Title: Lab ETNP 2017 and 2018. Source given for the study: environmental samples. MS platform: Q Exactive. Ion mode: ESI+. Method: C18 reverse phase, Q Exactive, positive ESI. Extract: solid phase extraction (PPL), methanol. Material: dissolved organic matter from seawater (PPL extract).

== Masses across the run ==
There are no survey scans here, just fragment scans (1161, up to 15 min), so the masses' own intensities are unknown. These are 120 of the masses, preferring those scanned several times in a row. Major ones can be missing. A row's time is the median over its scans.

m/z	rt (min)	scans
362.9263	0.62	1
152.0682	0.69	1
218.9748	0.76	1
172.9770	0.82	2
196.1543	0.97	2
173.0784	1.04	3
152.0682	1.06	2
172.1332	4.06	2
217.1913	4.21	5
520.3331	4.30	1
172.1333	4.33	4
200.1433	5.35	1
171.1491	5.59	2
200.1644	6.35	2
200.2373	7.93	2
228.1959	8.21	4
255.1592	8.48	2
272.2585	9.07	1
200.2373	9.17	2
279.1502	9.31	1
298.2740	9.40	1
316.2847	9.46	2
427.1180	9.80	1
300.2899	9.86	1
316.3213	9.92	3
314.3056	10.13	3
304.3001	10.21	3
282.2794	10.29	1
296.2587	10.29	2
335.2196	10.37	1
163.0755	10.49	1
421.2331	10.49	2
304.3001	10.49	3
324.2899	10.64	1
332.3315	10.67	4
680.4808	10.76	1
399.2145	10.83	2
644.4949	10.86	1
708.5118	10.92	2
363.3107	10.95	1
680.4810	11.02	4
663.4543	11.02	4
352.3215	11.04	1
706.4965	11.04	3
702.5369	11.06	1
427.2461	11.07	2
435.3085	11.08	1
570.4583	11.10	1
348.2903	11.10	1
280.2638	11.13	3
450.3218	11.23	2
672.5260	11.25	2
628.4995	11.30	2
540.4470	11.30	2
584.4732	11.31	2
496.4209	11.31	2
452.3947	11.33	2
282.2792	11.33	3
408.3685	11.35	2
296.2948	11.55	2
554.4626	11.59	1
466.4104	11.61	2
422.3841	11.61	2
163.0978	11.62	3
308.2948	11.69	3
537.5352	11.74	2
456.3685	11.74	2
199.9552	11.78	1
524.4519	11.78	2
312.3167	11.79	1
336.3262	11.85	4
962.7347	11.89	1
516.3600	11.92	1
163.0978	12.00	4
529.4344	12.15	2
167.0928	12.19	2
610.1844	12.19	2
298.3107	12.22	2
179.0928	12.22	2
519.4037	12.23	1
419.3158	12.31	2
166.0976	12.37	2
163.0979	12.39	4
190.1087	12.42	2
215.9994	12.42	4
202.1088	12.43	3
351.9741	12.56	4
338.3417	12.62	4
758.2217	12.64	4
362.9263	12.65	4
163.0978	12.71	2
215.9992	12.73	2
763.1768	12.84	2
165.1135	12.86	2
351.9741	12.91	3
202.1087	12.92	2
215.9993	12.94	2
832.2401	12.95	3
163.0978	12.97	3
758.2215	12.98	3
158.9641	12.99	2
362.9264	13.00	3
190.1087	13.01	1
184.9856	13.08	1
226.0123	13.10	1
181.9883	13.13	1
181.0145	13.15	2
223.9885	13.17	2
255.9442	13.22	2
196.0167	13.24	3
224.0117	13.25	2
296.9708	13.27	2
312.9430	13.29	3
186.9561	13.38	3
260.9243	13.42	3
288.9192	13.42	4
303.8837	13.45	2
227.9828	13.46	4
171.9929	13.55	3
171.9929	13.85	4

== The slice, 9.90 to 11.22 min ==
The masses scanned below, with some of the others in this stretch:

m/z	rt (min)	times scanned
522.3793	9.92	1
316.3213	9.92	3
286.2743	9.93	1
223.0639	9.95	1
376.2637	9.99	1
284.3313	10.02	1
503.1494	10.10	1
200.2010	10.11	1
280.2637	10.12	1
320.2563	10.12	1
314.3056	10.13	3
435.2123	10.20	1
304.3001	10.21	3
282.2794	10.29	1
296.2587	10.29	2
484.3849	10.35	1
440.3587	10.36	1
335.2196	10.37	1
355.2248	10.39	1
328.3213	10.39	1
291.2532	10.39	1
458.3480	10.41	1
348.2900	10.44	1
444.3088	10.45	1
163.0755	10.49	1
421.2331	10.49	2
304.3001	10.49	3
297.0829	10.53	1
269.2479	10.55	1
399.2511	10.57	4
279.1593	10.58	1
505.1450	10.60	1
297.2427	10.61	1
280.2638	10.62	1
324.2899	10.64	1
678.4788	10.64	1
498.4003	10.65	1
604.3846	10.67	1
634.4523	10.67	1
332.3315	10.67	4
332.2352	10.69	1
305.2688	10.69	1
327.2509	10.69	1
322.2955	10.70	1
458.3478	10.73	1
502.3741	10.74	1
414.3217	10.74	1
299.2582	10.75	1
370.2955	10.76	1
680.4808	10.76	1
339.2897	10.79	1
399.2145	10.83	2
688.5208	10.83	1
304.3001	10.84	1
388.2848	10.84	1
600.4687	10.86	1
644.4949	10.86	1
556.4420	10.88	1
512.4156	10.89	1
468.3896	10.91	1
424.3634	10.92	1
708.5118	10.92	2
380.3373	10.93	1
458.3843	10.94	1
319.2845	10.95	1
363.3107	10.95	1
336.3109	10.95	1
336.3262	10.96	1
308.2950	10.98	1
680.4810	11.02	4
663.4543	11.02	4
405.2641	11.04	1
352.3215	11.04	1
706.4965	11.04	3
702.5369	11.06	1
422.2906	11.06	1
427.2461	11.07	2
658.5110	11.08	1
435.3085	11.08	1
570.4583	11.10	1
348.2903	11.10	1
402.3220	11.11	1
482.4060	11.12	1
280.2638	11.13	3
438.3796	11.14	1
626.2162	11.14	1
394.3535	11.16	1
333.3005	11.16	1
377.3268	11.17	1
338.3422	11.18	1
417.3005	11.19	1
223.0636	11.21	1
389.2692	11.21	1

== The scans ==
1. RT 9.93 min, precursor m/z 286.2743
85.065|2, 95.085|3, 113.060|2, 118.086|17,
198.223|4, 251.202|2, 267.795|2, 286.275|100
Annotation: The ion is C17H36NO2+. Estimated probability 1.00.
Annotated peaks:
- m/z 85.065 C5H9O+
- m/z 95.085 C7H11+
- m/z 113.060 C6H9O2+
- m/z 118.086 C5H12NO2+
- m/z 198.223 C13H28N+ loss of C4H8O2
- m/z 286.275 precursor

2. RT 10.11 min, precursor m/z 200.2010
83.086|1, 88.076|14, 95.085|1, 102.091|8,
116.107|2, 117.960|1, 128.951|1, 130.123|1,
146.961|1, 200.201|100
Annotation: C12H26NO+; most likely C12H25NO as [M+H]+. No structure assigned. Estimated probability 1.00.
Candidates for C12H25NO [M+H]+, with the chance of each:
- Dodecanamide, CCCCCCCCCCCC(N)=O 44%
- N,N-Dimethyldecanamide, CCCCCCCCCC(=O)N(C)C 5%
- other 51%
Annotated peaks:
- m/z 83.086 C6H11+
- m/z 88.076 C4H10NO+
- m/z 95.085 C7H11+
- m/z 102.091 C5H12NO+ loss of C7H14
- m/z 116.107 C6H14NO+ loss of C6H12
- m/z 130.123 C7H16NO+ loss of C5H10
- m/z 200.201 precursor

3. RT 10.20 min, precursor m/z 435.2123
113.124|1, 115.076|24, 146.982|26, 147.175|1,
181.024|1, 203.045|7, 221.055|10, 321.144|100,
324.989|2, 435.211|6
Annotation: C18H37NaO8P+; most likely C18H37O8P as [M+Na]+. No structure assigned. Estimated probability 0.98.
Candidates for C18H37O8P [M+Na]+, with the chance of each:
- bis(2-butoxyethyl) 2-(4-oxobutoxy)ethyl phosphate, CCCCOCCOP(=O)(OCCOCCCC)OCCOCCCC=O 11%
- CCCCOCCOP(=O)(OCCOCCCC)OCCOC(=O)CCC (in silico) 8%
- CCCCOCCOP(=O)(OCCOCCCC)OCCOC(=O)C(C)C (in silico) 3%
- other 78%
Annotated peaks:
- m/z 115.076 C6H11O2+
- m/z 146.982 C2H5NaO4P+
- m/z 203.045 C6H13NaO4P+
- m/z 221.055 C6H15NaO5P+
- m/z 321.144 C12H27NaO6P+
- m/z 435.211 precursor

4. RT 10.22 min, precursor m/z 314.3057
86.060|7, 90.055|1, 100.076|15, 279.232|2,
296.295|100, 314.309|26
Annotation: C19H40NO2+; most likely C19H39NO2 as [M+H]+. No structure assigned. Estimated probability 0.90.
Annotated peaks:
- m/z 86.060 C4H8NO+
- m/z 100.076 C5H10NO+
- m/z 296.295 C19H38NO+ loss of H2O
- m/z 314.309 precursor

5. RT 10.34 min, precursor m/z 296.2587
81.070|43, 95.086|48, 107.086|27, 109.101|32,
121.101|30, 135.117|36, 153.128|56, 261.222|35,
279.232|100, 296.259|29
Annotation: The ion is C18H34NO2+. Estimated probability 1.00.
Annotated peaks:
- m/z 81.070 C6H9+
- m/z 95.086 C7H11+
- m/z 107.086 C8H11+
- m/z 109.101 C8H13+
- m/z 121.101 C9H13+
- m/z 135.117 C10H15+
- m/z 153.128 C10H17O+
- m/z 261.222 C18H29O+ loss of H2O + NH3
- m/z 279.232 C18H31O2+ loss of NH3
- m/z 296.259 precursor

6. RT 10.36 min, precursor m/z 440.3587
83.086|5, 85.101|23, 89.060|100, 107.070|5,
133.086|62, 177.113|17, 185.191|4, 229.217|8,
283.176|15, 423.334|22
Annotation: C22H50NO7+; most likely C22H46O7 as [M+NH4]+. No structure assigned. Estimated probability 0.98.
Candidates for C22H46O7 [M+NH4]+, with the chance of each:
- CCCCCCCCCCOCCOCCOCCOCCOCCOCCO 45%
- CC(C)CCCCCCCOCCOCCOCCOCCOCCOCCO 6%
- other 49%
Annotated peaks:
- m/z 83.086 C6H11+
- m/z 85.101 C6H13+
- m/z 89.060 C4H9O2+
- m/z 107.070 C4H11O3+
- m/z 133.086 C6H13O3+
- m/z 177.113 C8H17O4+
- m/z 185.191 C12H25O+
- m/z 229.217 C14H29O2+
- m/z 283.176 C12H27O7+

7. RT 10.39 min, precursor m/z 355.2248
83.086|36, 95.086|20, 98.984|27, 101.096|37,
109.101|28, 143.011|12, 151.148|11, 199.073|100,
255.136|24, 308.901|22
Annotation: C16H36O6P+; most likely C16H35O6P as [M+H]+. No structure assigned. Estimated probability 0.96.
Candidates for C16H35O6P [M+H]+, with the chance of each:
- CCCCOCCOP(=O)(OCCCC)OCCOCCCC (in silico) 22%
- other 78%
Annotated peaks:
- m/z 83.086 C6H11+
- m/z 95.086 C7H11+
- m/z 98.984 H4O4P+
- m/z 101.096 C6H13O+
- m/z 109.101 C8H13+
- m/z 143.011 C2H8O5P+
- m/z 151.148 C11H19+
- m/z 199.073 C6H16O5P+
- m/z 255.136 C10H24O5P+

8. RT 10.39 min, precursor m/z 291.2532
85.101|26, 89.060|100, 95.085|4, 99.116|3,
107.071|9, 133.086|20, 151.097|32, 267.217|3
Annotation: C16H35O4+; most likely C16H34O4 as [M+H]+. No structure assigned. Estimated probability 1.00. Likely class: Organooxygen compounds.
Annotated peaks:
- m/z 85.101 C6H13+
- m/z 107.071 C4H11O3+
- m/z 151.097 C6H15O4+

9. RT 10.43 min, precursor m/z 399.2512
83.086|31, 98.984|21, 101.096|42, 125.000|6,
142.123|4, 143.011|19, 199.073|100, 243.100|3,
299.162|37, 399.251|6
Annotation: Tri(butoxyethyl)phosphate, C18H39O7P, [M+H]+, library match (level 2). SMILES C(COCCCC)OP(=O)(OCCOCCCC)OCCOCCCC.
Annotated peaks:
- m/z 83.086 C6H11+
- m/z 98.984 H4O4P+
- m/z 101.096 C6H13O+ (piece *CCOCCCC)
- m/z 125.000 C2H6O4P+
- m/z 143.011 C2H8O5P+
- m/z 199.073 C6H16O5P+
- m/z 243.100 C8H20O6P+
- m/z 299.162 C12H28O6P+ (piece *OP(=O)(OCCOCCCC)OCCOCCCC)
- m/z 399.251 precursor

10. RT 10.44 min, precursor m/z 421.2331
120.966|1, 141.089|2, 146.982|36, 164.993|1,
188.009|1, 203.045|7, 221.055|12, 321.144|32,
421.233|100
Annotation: C18H39NaO7P+; most likely C18H39O7P as [M+Na]+. No structure assigned. Estimated probability 1.00. Likely class: Organic phosphoric acids and derivatives.
Candidates for C18H39O7P [M+Na]+, with the chance of each:
- Tri(butoxyethyl)phosphate, CCCCOCCOP(=O)(OCCOCCCC)OCCOCCCC 17%
- other 83%
Annotated peaks:
- m/z 141.089 C6H14NaO2+
- m/z 146.982 C2H5NaO4P+
- m/z 203.045 C6H13NaO4P+
- m/z 221.055 C6H15NaO5P+
- m/z 321.144 C12H27NaO6P+
- m/z 421.233 precursor

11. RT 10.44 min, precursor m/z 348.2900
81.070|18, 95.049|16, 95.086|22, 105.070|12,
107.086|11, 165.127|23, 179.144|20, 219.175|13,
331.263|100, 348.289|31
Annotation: The ion is C22H38NO2+. Estimated probability 0.99.
Annotated peaks:
- m/z 81.070 C6H9+
- m/z 95.049 C6H7O+
- m/z 95.086 C7H11+
- m/z 105.070 C8H9+
- m/z 107.086 C8H11+
- m/z 165.127 C11H17O+
- m/z 179.144 C12H19O+
- m/z 219.175 C15H23O+
- m/z 331.263 C22H35O2+ loss of NH3
- m/z 348.289 precursor

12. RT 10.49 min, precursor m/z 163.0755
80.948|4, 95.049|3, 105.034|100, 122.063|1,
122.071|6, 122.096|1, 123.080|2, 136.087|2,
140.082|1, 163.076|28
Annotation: The ion is C10H11O2+. Possibly formed in the source. Estimated probability 1.00.
Annotated peaks:
- m/z 105.034 C7H5O+ loss of C3H6O
- m/z 163.076 precursor

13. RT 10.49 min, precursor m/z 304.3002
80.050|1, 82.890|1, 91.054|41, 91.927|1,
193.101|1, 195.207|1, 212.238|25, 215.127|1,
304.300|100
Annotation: The ion is C21H38N+. Estimated probability 1.00.
Annotated peaks:
- m/z 91.054 C7H7+
- m/z 212.238 C14H30N+ loss of C7H8
- m/z 304.300 precursor

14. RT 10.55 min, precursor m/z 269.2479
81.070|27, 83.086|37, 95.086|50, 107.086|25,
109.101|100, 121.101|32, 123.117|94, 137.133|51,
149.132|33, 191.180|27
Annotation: C17H33O2+; most likely C17H32O2 as [M+H]+. No structure assigned. Estimated probability 0.83.
Annotated peaks:
- m/z 81.070 C6H9+
- m/z 83.086 C6H11+
- m/z 95.086 C7H11+
- m/z 107.086 C8H11+
- m/z 109.101 C8H13+
- m/z 121.101 C9H13+
- m/z 123.117 C9H15+
- m/z 137.133 C10H17+
- m/z 191.180 C14H23+

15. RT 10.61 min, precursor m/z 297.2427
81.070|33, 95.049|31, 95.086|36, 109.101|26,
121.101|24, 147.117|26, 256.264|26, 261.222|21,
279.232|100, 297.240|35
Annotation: The ion is C18H33O3+. Estimated probability 1.00.
Annotated peaks:
- m/z 81.070 C6H9+
- m/z 95.049 C6H7O+
- m/z 95.086 C7H11+
- m/z 109.101 C8H13+
- m/z 121.101 C9H13+
- m/z 147.117 C11H15+
- m/z 261.222 C18H29O+ loss of 2 H2O
- m/z 279.232 C18H31O2+ loss of H2O
- m/z 297.240 precursor

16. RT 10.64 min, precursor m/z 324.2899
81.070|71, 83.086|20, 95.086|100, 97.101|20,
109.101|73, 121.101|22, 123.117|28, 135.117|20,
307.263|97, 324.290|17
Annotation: The ion is C20H38NO2+. Estimated probability 1.00.
Annotated peaks:
- m/z 81.070 C6H9+
- m/z 83.086 C6H11+
- m/z 95.086 C7H11+
- m/z 97.101 C7H13+
- m/z 109.101 C8H13+
- m/z 121.101 C9H13+
- m/z 123.117 C9H15+
- m/z 135.117 C10H15+
- m/z 307.263 C20H35O2+ loss of NH3
- m/z 324.290 precursor

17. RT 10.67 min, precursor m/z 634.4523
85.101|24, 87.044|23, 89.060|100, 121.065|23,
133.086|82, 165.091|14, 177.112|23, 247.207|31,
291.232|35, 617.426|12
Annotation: Level 2: Nonoxynol-9 | C33H60O10 | [M+NH4]+ | CCCCCCCCCc1ccc(OCCOCCOCCOCCOCCOCCOCCOCCOCCO)cc1.
Annotated peaks:
- m/z 85.101 C6H13+ (piece *CCCCCC)
- m/z 87.044 C4H7O2+
- m/z 89.060 C4H9O2+ (piece *CCOCCO)
- m/z 121.065 C8H9O+
- m/z 133.086 C6H13O3+ (piece *CCOCCOCCO)
- m/z 165.091 C10H13O2+
- m/z 177.112 C8H17O4+ (piece *CCOCCOCCOCCO)
- m/z 247.207 C17H27O+ (piece *CCOc1ccc(CCCCCCCCC)cc1)
- m/z 291.232 C19H31O2+ (piece *CCOCCOc1ccc(CCCCCCCCC)cc1)
- m/z 617.426 C33H61O10+ loss of NH3

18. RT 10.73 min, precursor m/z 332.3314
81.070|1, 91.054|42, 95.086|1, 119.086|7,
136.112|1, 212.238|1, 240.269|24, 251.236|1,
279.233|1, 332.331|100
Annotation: The ion is C23H42N+. Estimated probability 1.00.
Annotated peaks:
- m/z 91.054 C7H7+
- m/z 119.086 C9H11+
- m/z 240.269 C16H34N+ loss of C7H8
- m/z 332.331 precursor

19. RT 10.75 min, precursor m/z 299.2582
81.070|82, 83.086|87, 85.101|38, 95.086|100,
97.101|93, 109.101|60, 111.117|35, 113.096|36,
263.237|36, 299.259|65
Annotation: The ion is C18H35O3+. Estimated probability 1.00.
Annotated peaks:
- m/z 81.070 C6H9+
- m/z 83.086 C6H11+
- m/z 85.101 C6H13+
- m/z 95.086 C7H11+
- m/z 97.101 C7H13+
- m/z 109.101 C8H13+
- m/z 111.117 C8H15+
- m/z 113.096 C7H13O+
- m/z 263.237 C18H31O+ loss of 2 H2O
- m/z 299.259 precursor

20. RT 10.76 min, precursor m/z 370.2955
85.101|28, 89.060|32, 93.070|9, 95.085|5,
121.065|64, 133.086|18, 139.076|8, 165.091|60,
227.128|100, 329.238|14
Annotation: C21H40NO4+; most likely C21H36O4 as [M+NH4]+. No structure assigned. Estimated probability 0.98.
Candidates for C21H36O4 [M+NH4]+, with the chance of each:
- CCCCCCC(C)(C)c1ccc(OCCOCCOCCO)cc1 29%
- other 71%
Annotated peaks:
- m/z 85.101 C6H13+
- m/z 93.070 C7H9+
- m/z 95.085 C7H11+
- m/z 121.065 C8H9O+
- m/z 139.076 C8H11O2+
- m/z 165.091 C10H13O2+
- m/z 227.128 C12H19O4+

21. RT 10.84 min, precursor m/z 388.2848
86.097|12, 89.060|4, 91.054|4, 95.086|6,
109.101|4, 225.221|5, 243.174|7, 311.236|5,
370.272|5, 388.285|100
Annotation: The ion is C24H38NO3+. Estimated probability 0.93.
Annotated peaks:
- m/z 86.097 C5H12N+
- m/z 91.054 C7H7+
- m/z 95.086 C7H11+
- m/z 109.101 C8H13+
- m/z 225.221 C15H29O+
- m/z 243.174 C17H23O+
- m/z 311.236 C22H31O+ loss of C2H7NO2
- m/z 388.285 precursor

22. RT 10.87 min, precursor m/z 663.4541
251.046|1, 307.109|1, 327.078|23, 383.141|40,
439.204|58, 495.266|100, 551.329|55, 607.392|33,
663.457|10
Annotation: Tris(2,4-di-tert-butylphenyl)phosphate, C42H63O4P, [M+H]+, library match (level 2). SMILES CC(C)(C)c1ccc(OP(=O)(Oc2ccc(C(C)(C)C)cc2C(C)(C)C)Oc2ccc(C(C)(C)C)cc2C(C)(C)C)c(C(C)(C)C)c1.
Annotated peaks:
- m/z 383.141 C22H24O4P+
- m/z 439.204 C26H32O4P+
- m/z 495.266 C30H40O4P+
- m/z 551.329 C34H48O4P+
- m/z 607.392 C38H56O4P+ loss of C4H8
- m/z 663.457 precursor

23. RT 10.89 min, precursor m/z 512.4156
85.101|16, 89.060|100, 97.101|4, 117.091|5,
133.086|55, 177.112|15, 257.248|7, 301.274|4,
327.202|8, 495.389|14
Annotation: Likely Dodecylheptaglycol, CCCCCCCCCCCCOCCOCCOCCOCCOCCOCCOCCO or a close isomer (C26H54O8, [M+NH4]+). Estimated probability 0.70. Likely class: Organooxygen compounds.
Annotated peaks:
- m/z 85.101 C6H13+
- m/z 89.060 C4H9O2+
- m/z 97.101 C7H13+
- m/z 117.091 C6H13O2+
- m/z 133.086 C6H13O3+
- m/z 177.112 C8H17O4+
- m/z 257.248 C16H33O2+
- m/z 327.202 C14H31O8+
- m/z 495.389 C26H55O8+ loss of NH3

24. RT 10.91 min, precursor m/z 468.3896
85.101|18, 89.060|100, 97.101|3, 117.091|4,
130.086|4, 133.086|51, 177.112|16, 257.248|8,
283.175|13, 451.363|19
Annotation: C24H54NO7+; most likely C24H50O7 as [M+NH4]+. No structure assigned. Estimated probability 0.82. Likely class: Organooxygen compounds.
Candidates for C24H50O7 [M+NH4]+, with the chance of each:
- Hexaethylene glycol monododecyl ether, CCCCCCCCCCCCOCCOCCOCCOCCOCCOCCO 38%
- CCCCCCCCCCC(C)OCCOCCOCCOCCOCCOCCO (in silico) 5%
- other 57%
Annotated peaks:
- m/z 85.101 C6H13+
- m/z 257.248 C16H33O2+
- m/z 283.175 C12H27O7+
- m/z 451.363 C24H51O7+ loss of NH3

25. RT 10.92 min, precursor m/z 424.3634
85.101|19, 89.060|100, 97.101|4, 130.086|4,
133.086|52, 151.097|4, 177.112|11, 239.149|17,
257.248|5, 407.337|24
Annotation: Likely Laureth-5, CCCCCCCCCCCCOCCOCCOCCOCCOCCO or a close isomer (C22H46O6, [M+NH4]+). Estimated probability 0.82.
Annotated peaks:
- m/z 85.101 C6H13+
- m/z 97.101 C7H13+
- m/z 151.097 C6H15O4+
- m/z 239.149 C10H23O6+
- m/z 407.337 C22H47O6+ loss of NH3

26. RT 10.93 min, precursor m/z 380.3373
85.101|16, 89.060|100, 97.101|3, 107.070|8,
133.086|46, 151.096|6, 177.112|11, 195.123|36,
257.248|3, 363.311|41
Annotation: Likely 3,6,9,12-Tetraoxatetracosan-1-ol, CCCCCCCCCCCCOCCOCCOCCOCCO or a close isomer (C20H42O5, [M+NH4]+). Estimated probability 0.83.
Annotated peaks:
- m/z 85.101 C6H13+
- m/z 107.070 C4H11O3+
- m/z 151.096 C6H15O4+
- m/z 195.123 C8H19O5+
- m/z 363.311 C20H43O5+ loss of NH3

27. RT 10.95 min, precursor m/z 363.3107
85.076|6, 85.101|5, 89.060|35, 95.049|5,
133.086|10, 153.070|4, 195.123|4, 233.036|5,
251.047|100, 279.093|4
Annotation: Comes out with scan 26, and together they fit one molecule, C20H42O5, as [M+NH4]+ there and [M+H]+ here. The ion is then C20H43O5+.

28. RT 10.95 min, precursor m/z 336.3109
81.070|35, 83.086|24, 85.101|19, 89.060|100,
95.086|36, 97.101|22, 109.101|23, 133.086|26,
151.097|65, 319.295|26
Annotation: Likely Triethylene Glycol Monododecyl Ether, CCCCCCCCCCCCOCCOCCOCCO or a close isomer (C18H38O4, [M+NH4]+). Estimated probability 0.78.
Annotated peaks:
- m/z 81.070 C6H9+
- m/z 83.086 C6H11+
- m/z 85.101 C6H13+
- m/z 95.086 C7H11+
- m/z 97.101 C7H13+
- m/z 109.101 C8H13+
- m/z 151.097 C6H15O4+

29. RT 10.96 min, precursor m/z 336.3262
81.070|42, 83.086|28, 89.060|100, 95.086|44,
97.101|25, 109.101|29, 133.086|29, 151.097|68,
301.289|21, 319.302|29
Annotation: Best ion formula, uncertain: C22H42NO+. Estimated probability 0.87.
Annotated peaks:
- m/z 81.070 C6H9+
- m/z 83.086 C6H11+
- m/z 95.086 C7H11+
- m/z 97.101 C7H13+
- m/z 109.101 C8H13+
- m/z 301.289 C22H37+ loss of H2O + NH3

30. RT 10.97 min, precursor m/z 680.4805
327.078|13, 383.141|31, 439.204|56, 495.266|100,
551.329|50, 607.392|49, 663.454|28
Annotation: Appears at about the same time as scan 22, and the two masses fit one molecule, C42H63O4P, as [M+H]+ there and [M+NH4]+ here. Likely Tris(2,4-di-tert-butylphenyl)phosphate, CC(C)(C)c1ccc(OP(=O)(Oc2ccc(C(C)(C)C)cc2C(C)(C)C)Oc2ccc(C(C)(C)C)cc2C(C)(C)C)c(C(C)(C)C)c1 (C42H63O4P, [M+NH4]+). Estimated probability 0.84.
Candidates for C42H63O4P [M+NH4]+, with the chance of each:
- Tris(2,4-di-tert-butylphenyl)phosphate, CC(C)(C)c1ccc(OP(=O)(Oc2ccc(C(C)(C)C)cc2C(C)(C)C)Oc2ccc(C(C)(C)C)cc2C(C)(C)C)c(C(C)(C)C)c1 84%
- other 16%
Annotated peaks:
- m/z 327.078 C18H16O4P+
- m/z 383.141 C22H24O4P+
- m/z 439.204 C26H32O4P+
- m/z 495.266 C30H40O4P+
- m/z 551.329 C34H48O4P+
- m/z 607.392 C38H56O4P+ loss of C4H11N
- m/z 663.454 C42H64O4P+ loss of NH3

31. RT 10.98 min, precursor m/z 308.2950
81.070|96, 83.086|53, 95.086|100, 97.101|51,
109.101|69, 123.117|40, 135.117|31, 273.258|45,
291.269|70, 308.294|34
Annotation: A weak lead: FA 20:2 amide, C20H37NO, [M+H]+. Estimated probability 0.50.
Annotated peaks:
- m/z 81.070 C6H9+
- m/z 83.086 C6H11+
- m/z 95.086 C7H11+
- m/z 97.101 C7H13+
- m/z 109.101 C8H13+
- m/z 123.117 C9H15+
- m/z 135.117 C10H15+
- m/z 273.258 C20H33+ loss of H2O + NH3
- m/z 291.269 C20H35O+ loss of NH3
- m/z 308.294 precursor

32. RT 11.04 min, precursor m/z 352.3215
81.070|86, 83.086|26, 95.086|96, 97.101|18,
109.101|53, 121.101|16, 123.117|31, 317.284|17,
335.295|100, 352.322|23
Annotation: A weak lead: FA 22:3, C22H38O2, [M+NH4]+. Estimated probability 0.55.
Annotated peaks:
- m/z 81.070 C6H9+
- m/z 83.086 C6H11+
- m/z 95.086 C7H11+
- m/z 97.101 C7H13+
- m/z 109.101 C8H13+
- m/z 121.101 C9H13+
- m/z 123.117 C9H15+
- m/z 317.284 C22H37O+ loss of H2O + NH3
- m/z 335.295 C22H39O2+ loss of NH3
- m/z 352.322 precursor

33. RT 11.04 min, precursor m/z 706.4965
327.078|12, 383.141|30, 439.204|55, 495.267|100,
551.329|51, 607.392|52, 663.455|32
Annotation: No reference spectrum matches. Tentative formulas, best first: C44H69NO4P+, score 0.13.

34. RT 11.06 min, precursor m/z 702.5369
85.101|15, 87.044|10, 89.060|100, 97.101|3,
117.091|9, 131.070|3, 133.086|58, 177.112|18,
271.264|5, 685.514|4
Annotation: C35H76NO12+; most likely C35H72O12 as [M+NH4]+. No structure assigned. Estimated probability 0.80.
Candidates for C35H72O12 [M+NH4]+, with the chance of each:
- CCCCCCCCCCCCCOCCOCCOCCOCCOCCOCCOCCOCCOCCOCCOCCO 47%
- CC(C)CCCCCCCCCCOCCOCCOCCOCCOCCOCCOCCOCCOCCOCCOCCO 4%
- other 49%
Annotated peaks:
- m/z 85.101 C6H13+
- m/z 87.044 C4H7O2+
- m/z 89.060 C4H9O2+
- m/z 117.091 C6H13O2+
- m/z 133.086 C6H13O3+
- m/z 177.112 C8H17O4+
- m/z 271.264 C17H35O2+

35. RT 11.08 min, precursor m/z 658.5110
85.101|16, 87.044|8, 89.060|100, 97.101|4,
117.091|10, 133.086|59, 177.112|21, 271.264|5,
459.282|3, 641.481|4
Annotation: Tentatively C13-Alcohol-10-ethoxylate, CCCCCCCCCCCCCOCCOCCOCCOCCOCCOCCOCCOCCOCCOCCO or a related isomer (C33H68O11, [M+NH4]+). Estimated probability 0.52.
Candidates for C33H68O11 [M+NH4]+, with the chance of each:
- C13-Alcohol-10-ethoxylate, CCCCCCCCCCCCCOCCOCCOCCOCCOCCOCCOCCOCCOCCOCCO 41%
- CC(C)CCCCCCCCCCOCCOCCOCCOCCOCCOCCOCCOCCOCCOCCO 5%
- other 54%
Annotated peaks:
- m/z 85.101 C6H13+
- m/z 87.044 C4H7O2+
- m/z 89.060 C4H9O2+
- m/z 97.101 C7H13+
- m/z 117.091 C6H13O2+
- m/z 133.086 C6H13O3+
- m/z 177.112 C8H17O4+
- m/z 271.264 C17H35O2+

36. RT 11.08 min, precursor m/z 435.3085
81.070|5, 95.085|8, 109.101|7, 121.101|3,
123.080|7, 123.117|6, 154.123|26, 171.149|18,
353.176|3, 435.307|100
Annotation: The ion is C24H44NaO5+. This ion alone may not settle the call.

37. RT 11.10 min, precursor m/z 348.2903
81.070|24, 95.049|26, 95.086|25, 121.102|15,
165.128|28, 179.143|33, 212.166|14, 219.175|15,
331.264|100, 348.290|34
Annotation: The ion is C22H38NO2+. Estimated probability 0.99.
Annotated peaks:
- m/z 81.070 C6H9+
- m/z 95.049 C6H7O+
- m/z 95.086 C7H11+
- m/z 121.102 C9H13+
- m/z 165.128 C11H17O+
- m/z 179.143 C12H19O+
- m/z 212.166 C12H22NO2+
- m/z 219.175 C15H23O+
- m/z 331.264 C22H35O2+ loss of NH3
- m/z 348.290 precursor

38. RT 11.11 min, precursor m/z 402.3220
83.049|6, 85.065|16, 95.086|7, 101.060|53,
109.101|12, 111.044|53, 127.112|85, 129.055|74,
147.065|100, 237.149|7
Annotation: C22H44NO5+; most likely C22H40O5 as [M+NH4]+. No structure assigned. Estimated probability 0.89.
Annotated peaks:
- m/z 83.049 C5H7O+
- m/z 85.065 C5H9O+
- m/z 95.086 C7H11+
- m/z 101.060 C5H9O2+
- m/z 109.101 C8H13+
- m/z 111.044 C6H7O2+
- m/z 127.112 C8H15O+
- m/z 129.055 C6H9O3+
- m/z 147.065 C6H11O4+

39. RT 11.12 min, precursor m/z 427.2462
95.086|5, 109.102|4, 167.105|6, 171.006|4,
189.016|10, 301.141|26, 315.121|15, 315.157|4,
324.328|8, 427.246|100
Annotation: C24H36NaO5+; most likely C24H36O5 as [M+Na]+. No structure assigned. Estimated probability 0.90.
Annotated peaks:
- m/z 95.086 C7H11+
- m/z 109.102 C8H13+
- m/z 167.105 C8H16NaO2+
- m/z 189.016 C8H6NaO4+
- m/z 301.141 C16H22NaO4+
- m/z 315.121 C16H20NaO5+
- m/z 315.157 C17H24NaO4+
- m/z 427.246 precursor

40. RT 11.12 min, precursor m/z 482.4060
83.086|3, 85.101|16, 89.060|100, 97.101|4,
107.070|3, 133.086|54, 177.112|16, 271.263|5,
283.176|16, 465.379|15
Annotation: C25H56NO7+; most likely C25H52O7 as [M+NH4]+. No structure assigned. Estimated probability 0.86.
Candidates for C25H52O7 [M+NH4]+, with the chance of each:
- CCCCCCCCCCCCCOCCOCCOCCOCCOCCOCCO 27%
- CCCCCCCCCCCC(C)OCCOCCOCCOCCOCCOCCO (in silico) 8%
- other 65%
Annotated peaks:
- m/z 85.101 C6H13+
- m/z 283.176 C12H27O7+
- m/z 465.379 C25H53O7+ loss of NH3

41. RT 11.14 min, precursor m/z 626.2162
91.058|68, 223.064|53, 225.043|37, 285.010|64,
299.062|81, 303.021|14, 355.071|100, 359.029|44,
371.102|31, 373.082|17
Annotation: Likely siloxane background ion. Estimated probability 0.95.

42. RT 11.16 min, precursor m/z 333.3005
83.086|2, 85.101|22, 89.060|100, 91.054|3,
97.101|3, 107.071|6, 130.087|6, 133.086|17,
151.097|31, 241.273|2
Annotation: Tentatively 2-[2-(2-tridecoxyethoxy)ethoxy]ethanol, CCCCCCCCCCCCCOCCOCCOCCO or a related isomer (C19H40O4, [M+H]+). Estimated probability 0.62. Likely class: Organooxygen compounds.
Annotated peaks:
- m/z 85.101 C6H13+
- m/z 107.071 C4H11O3+
- m/z 151.097 C6H15O4+

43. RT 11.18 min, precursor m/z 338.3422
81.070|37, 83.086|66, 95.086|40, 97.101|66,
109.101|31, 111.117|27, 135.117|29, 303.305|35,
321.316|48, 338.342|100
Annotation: C22H44NO+; most likely C22H43NO as [M+H]+. No structure assigned. Estimated probability 0.98.
Annotated peaks:
- m/z 81.070 C6H9+
- m/z 83.086 C6H11+
- m/z 95.086 C7H11+
- m/z 97.101 C7H13+
- m/z 109.101 C8H13+
- m/z 111.117 C8H15+
- m/z 135.117 C10H15+
- m/z 303.305 C22H39+ loss of H2O + NH3
- m/z 321.316 C22H41O+ loss of NH3
- m/z 338.342 precursor

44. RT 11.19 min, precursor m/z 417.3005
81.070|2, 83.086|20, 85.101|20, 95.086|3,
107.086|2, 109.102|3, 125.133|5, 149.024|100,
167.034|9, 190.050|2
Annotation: Best ion formula, uncertain: C26H41O4+. Estimated probability 0.78.
Annotated peaks:
- m/z 83.086 C6H11+
- m/z 85.101 C6H13+
- m/z 125.133 C9H17+
- m/z 149.024 C8H5O3+
- m/z 167.034 C8H7O4+

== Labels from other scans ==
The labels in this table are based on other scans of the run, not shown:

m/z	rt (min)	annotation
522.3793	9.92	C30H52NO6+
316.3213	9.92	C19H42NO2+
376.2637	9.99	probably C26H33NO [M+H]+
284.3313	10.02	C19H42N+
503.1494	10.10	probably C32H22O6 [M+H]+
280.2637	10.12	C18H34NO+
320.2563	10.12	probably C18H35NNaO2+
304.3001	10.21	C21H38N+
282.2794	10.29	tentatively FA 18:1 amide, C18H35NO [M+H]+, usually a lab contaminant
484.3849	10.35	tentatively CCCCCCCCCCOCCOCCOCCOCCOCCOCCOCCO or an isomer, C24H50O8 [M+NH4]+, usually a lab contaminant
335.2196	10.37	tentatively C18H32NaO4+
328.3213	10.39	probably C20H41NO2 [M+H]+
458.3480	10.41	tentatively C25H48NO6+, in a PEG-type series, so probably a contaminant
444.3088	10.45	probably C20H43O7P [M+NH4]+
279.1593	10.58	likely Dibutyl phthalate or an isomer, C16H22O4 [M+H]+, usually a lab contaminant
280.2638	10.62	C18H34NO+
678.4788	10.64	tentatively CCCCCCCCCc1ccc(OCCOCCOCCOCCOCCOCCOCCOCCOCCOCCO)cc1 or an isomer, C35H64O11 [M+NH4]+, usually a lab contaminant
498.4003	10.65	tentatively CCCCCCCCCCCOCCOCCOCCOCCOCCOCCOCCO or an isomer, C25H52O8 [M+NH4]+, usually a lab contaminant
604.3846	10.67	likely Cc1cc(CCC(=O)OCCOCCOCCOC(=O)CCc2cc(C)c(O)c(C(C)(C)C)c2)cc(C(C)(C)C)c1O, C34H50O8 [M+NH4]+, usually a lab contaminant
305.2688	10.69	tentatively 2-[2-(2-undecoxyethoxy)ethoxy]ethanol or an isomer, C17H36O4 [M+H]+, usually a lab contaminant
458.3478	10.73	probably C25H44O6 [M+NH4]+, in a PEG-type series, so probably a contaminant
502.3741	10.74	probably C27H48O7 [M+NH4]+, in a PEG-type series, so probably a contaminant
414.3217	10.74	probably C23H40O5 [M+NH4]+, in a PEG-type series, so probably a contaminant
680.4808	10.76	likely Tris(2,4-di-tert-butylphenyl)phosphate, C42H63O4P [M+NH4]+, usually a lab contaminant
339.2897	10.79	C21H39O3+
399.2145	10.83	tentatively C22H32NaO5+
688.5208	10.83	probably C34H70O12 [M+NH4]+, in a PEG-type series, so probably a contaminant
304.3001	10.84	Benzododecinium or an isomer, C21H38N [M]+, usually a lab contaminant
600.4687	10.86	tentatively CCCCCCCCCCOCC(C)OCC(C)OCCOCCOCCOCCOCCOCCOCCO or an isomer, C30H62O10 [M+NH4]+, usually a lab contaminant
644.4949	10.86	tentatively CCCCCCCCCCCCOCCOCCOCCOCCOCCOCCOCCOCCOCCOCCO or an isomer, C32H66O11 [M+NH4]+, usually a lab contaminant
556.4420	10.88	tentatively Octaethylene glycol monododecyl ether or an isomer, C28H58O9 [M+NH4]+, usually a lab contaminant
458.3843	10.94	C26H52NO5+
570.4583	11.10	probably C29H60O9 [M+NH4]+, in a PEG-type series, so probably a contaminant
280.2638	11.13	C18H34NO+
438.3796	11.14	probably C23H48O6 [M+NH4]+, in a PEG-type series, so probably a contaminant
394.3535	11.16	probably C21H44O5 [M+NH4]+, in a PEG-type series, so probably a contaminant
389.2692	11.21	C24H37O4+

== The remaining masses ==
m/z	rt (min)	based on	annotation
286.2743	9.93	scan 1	C17H36NO2+
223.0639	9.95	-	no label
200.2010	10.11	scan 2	probably C12H25NO [M+H]+
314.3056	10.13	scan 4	probably C19H39NO2 [M+H]+
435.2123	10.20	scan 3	probably C18H37O8P [M+Na]+
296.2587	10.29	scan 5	C18H34NO2+
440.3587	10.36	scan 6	probably C22H46O7 [M+NH4]+
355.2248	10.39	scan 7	probably C16H35O6P [M+H]+
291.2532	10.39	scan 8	probably C16H34O4 [M+H]+
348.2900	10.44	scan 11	C22H38NO2+
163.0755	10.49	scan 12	C10H11O2+
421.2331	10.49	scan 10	probably C18H39O7P [M+Na]+
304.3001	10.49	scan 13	C21H38N+
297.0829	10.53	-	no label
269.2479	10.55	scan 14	probably C17H32O2 [M+H]+
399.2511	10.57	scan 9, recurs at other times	putatively Tri(butoxyethyl)phosphate, C18H39O7P [M+H]+, usually a lab contaminant (perhaps background, or a peak's tail)
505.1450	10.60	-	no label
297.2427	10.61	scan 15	C18H33O3+
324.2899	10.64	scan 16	C20H38NO2+
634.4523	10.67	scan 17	putatively Nonoxynol-9, C33H60O10 [M+NH4]+, usually a lab contaminant
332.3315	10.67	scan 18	C23H42N+
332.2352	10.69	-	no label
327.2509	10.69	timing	probably [M+Na]+ of the molecule that gives 305.2688 (tentatively 2-[2-(2-undecoxyethoxy)ethoxy]ethanol or an isomer), usually a lab contaminant
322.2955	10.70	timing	probably [M+NH4]+ of the molecule that gives 305.2688 (tentatively 2-[2-(2-undecoxyethoxy)ethoxy]ethanol or an isomer), usually a lab contaminant
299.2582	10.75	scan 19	C18H35O3+
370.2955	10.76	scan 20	probably C21H36O4 [M+NH4]+, in a PEG-type series, so probably a contaminant
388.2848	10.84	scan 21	C24H38NO3+
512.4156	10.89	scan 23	likely Dodecylheptaglycol or an isomer, C26H54O8 [M+NH4]+, usually a lab contaminant
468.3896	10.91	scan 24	probably C24H50O7 [M+NH4]+, in a PEG-type series, so probably a contaminant
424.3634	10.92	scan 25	likely Laureth-5 or an isomer, C22H46O6 [M+NH4]+, usually a lab contaminant
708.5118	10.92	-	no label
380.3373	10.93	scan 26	likely 3,6,9,12-Tetraoxatetracosan-1-ol or an isomer, C20H42O5 [M+NH4]+, usually a lab contaminant
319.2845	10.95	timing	probably [M+H]+ of the molecule that gives 336.3109 (likely Triethylene Glycol Monododecyl Ether or an isomer), usually a lab contaminant
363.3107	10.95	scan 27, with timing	probably [M+H]+ of the molecule that gives 380.3373 (likely 3,6,9,12-Tetraoxatetracosan-1-ol or an isomer), usually a lab contaminant
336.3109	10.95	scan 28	likely Triethylene Glycol Monododecyl Ether or an isomer, C18H38O4 [M+NH4]+, usually a lab contaminant
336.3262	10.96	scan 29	tentatively C22H42NO+
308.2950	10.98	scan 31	tentatively FA 20:2 amide, C20H37NO [M+H]+
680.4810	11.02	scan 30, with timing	probably [M+NH4]+ of the molecule that gives 663.4543 (putatively Tris(2,4-di-tert-butylphenyl)phosphate), usually a lab contaminant
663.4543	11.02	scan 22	putatively Tris(2,4-di-tert-butylphenyl)phosphate, C42H63O4P [M+H]+, usually a lab contaminant
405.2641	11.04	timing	probably [M+H]+ of the molecule that gives 427.2461 (C24H36O5)
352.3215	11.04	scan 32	tentatively FA 22:3, C22H38O2 [M+NH4]+
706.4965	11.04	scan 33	no label
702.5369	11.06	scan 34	probably C35H72O12 [M+NH4]+
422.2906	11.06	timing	probably [M+NH4]+ of the molecule that gives 427.2461 (C24H36O5)
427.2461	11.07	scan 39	probably C24H36O5 [M+Na]+
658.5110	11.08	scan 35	tentatively C13-Alcohol-10-ethoxylate or an isomer, C33H68O11 [M+NH4]+, usually a lab contaminant
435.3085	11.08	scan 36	probably C24H44NaO5+
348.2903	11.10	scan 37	C22H38NO2+
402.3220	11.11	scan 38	probably C22H40O5 [M+NH4]+
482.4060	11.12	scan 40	probably C25H52O7 [M+NH4]+, in a PEG-type series, so probably a contaminant
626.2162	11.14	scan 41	probably a siloxane background ion
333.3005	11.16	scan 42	tentatively 2-[2-(2-tridecoxyethoxy)ethoxy]ethanol or an isomer, C19H40O4 [M+H]+, usually a lab contaminant
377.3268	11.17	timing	probably [M+H]+ of the molecule that gives 394.3535 (C21H44O5), in a PEG-type series, so probably a contaminant
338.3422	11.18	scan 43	probably C22H43NO [M+H]+
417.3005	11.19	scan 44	tentatively C26H41O4+
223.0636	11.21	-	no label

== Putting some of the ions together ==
- At 10.69 min, 3 masses probably come from one molecule, tentatively 2-[2-(2-undecoxyethoxy)ethoxy]ethanol or an isomer (C17H36O4), usually a lab contaminant: 305.2688 [M+H]+, 327.2509 [M+Na]+ and 322.2955 [M+NH4]+.
- At 10.93 min, 2 masses probably come from one molecule, likely 3,6,9,12-Tetraoxatetracosan-1-ol or an isomer (C20H42O5), usually a lab contaminant: 380.3373 [M+NH4]+ and 363.3107 [M+H]+.
- At 10.95 min, 2 masses probably come from one molecule, likely Triethylene Glycol Monododecyl Ether or an isomer (C18H38O4), usually a lab contaminant: 336.3109 [M+NH4]+ and 319.2845 [M+H]+.
- At 11.02 min, 2 masses probably come from one molecule, putatively Tris(2,4-di-tert-butylphenyl)phosphate (C42H63O4P), usually a lab contaminant: 663.4543 [M+H]+ and 680.4810 [M+NH4]+.
- At 11.07 min, 3 masses probably come from one molecule, C24H36O5: 427.2461 [M+Na]+, 405.2641 [M+H]+ and 422.2906 [M+NH4]+.
- At 11.16 min, 2 masses probably come from one molecule, C21H44O5, in a PEG-type series, so probably a contaminant: 394.3535 [M+NH4]+ and 377.3268 [M+H]+.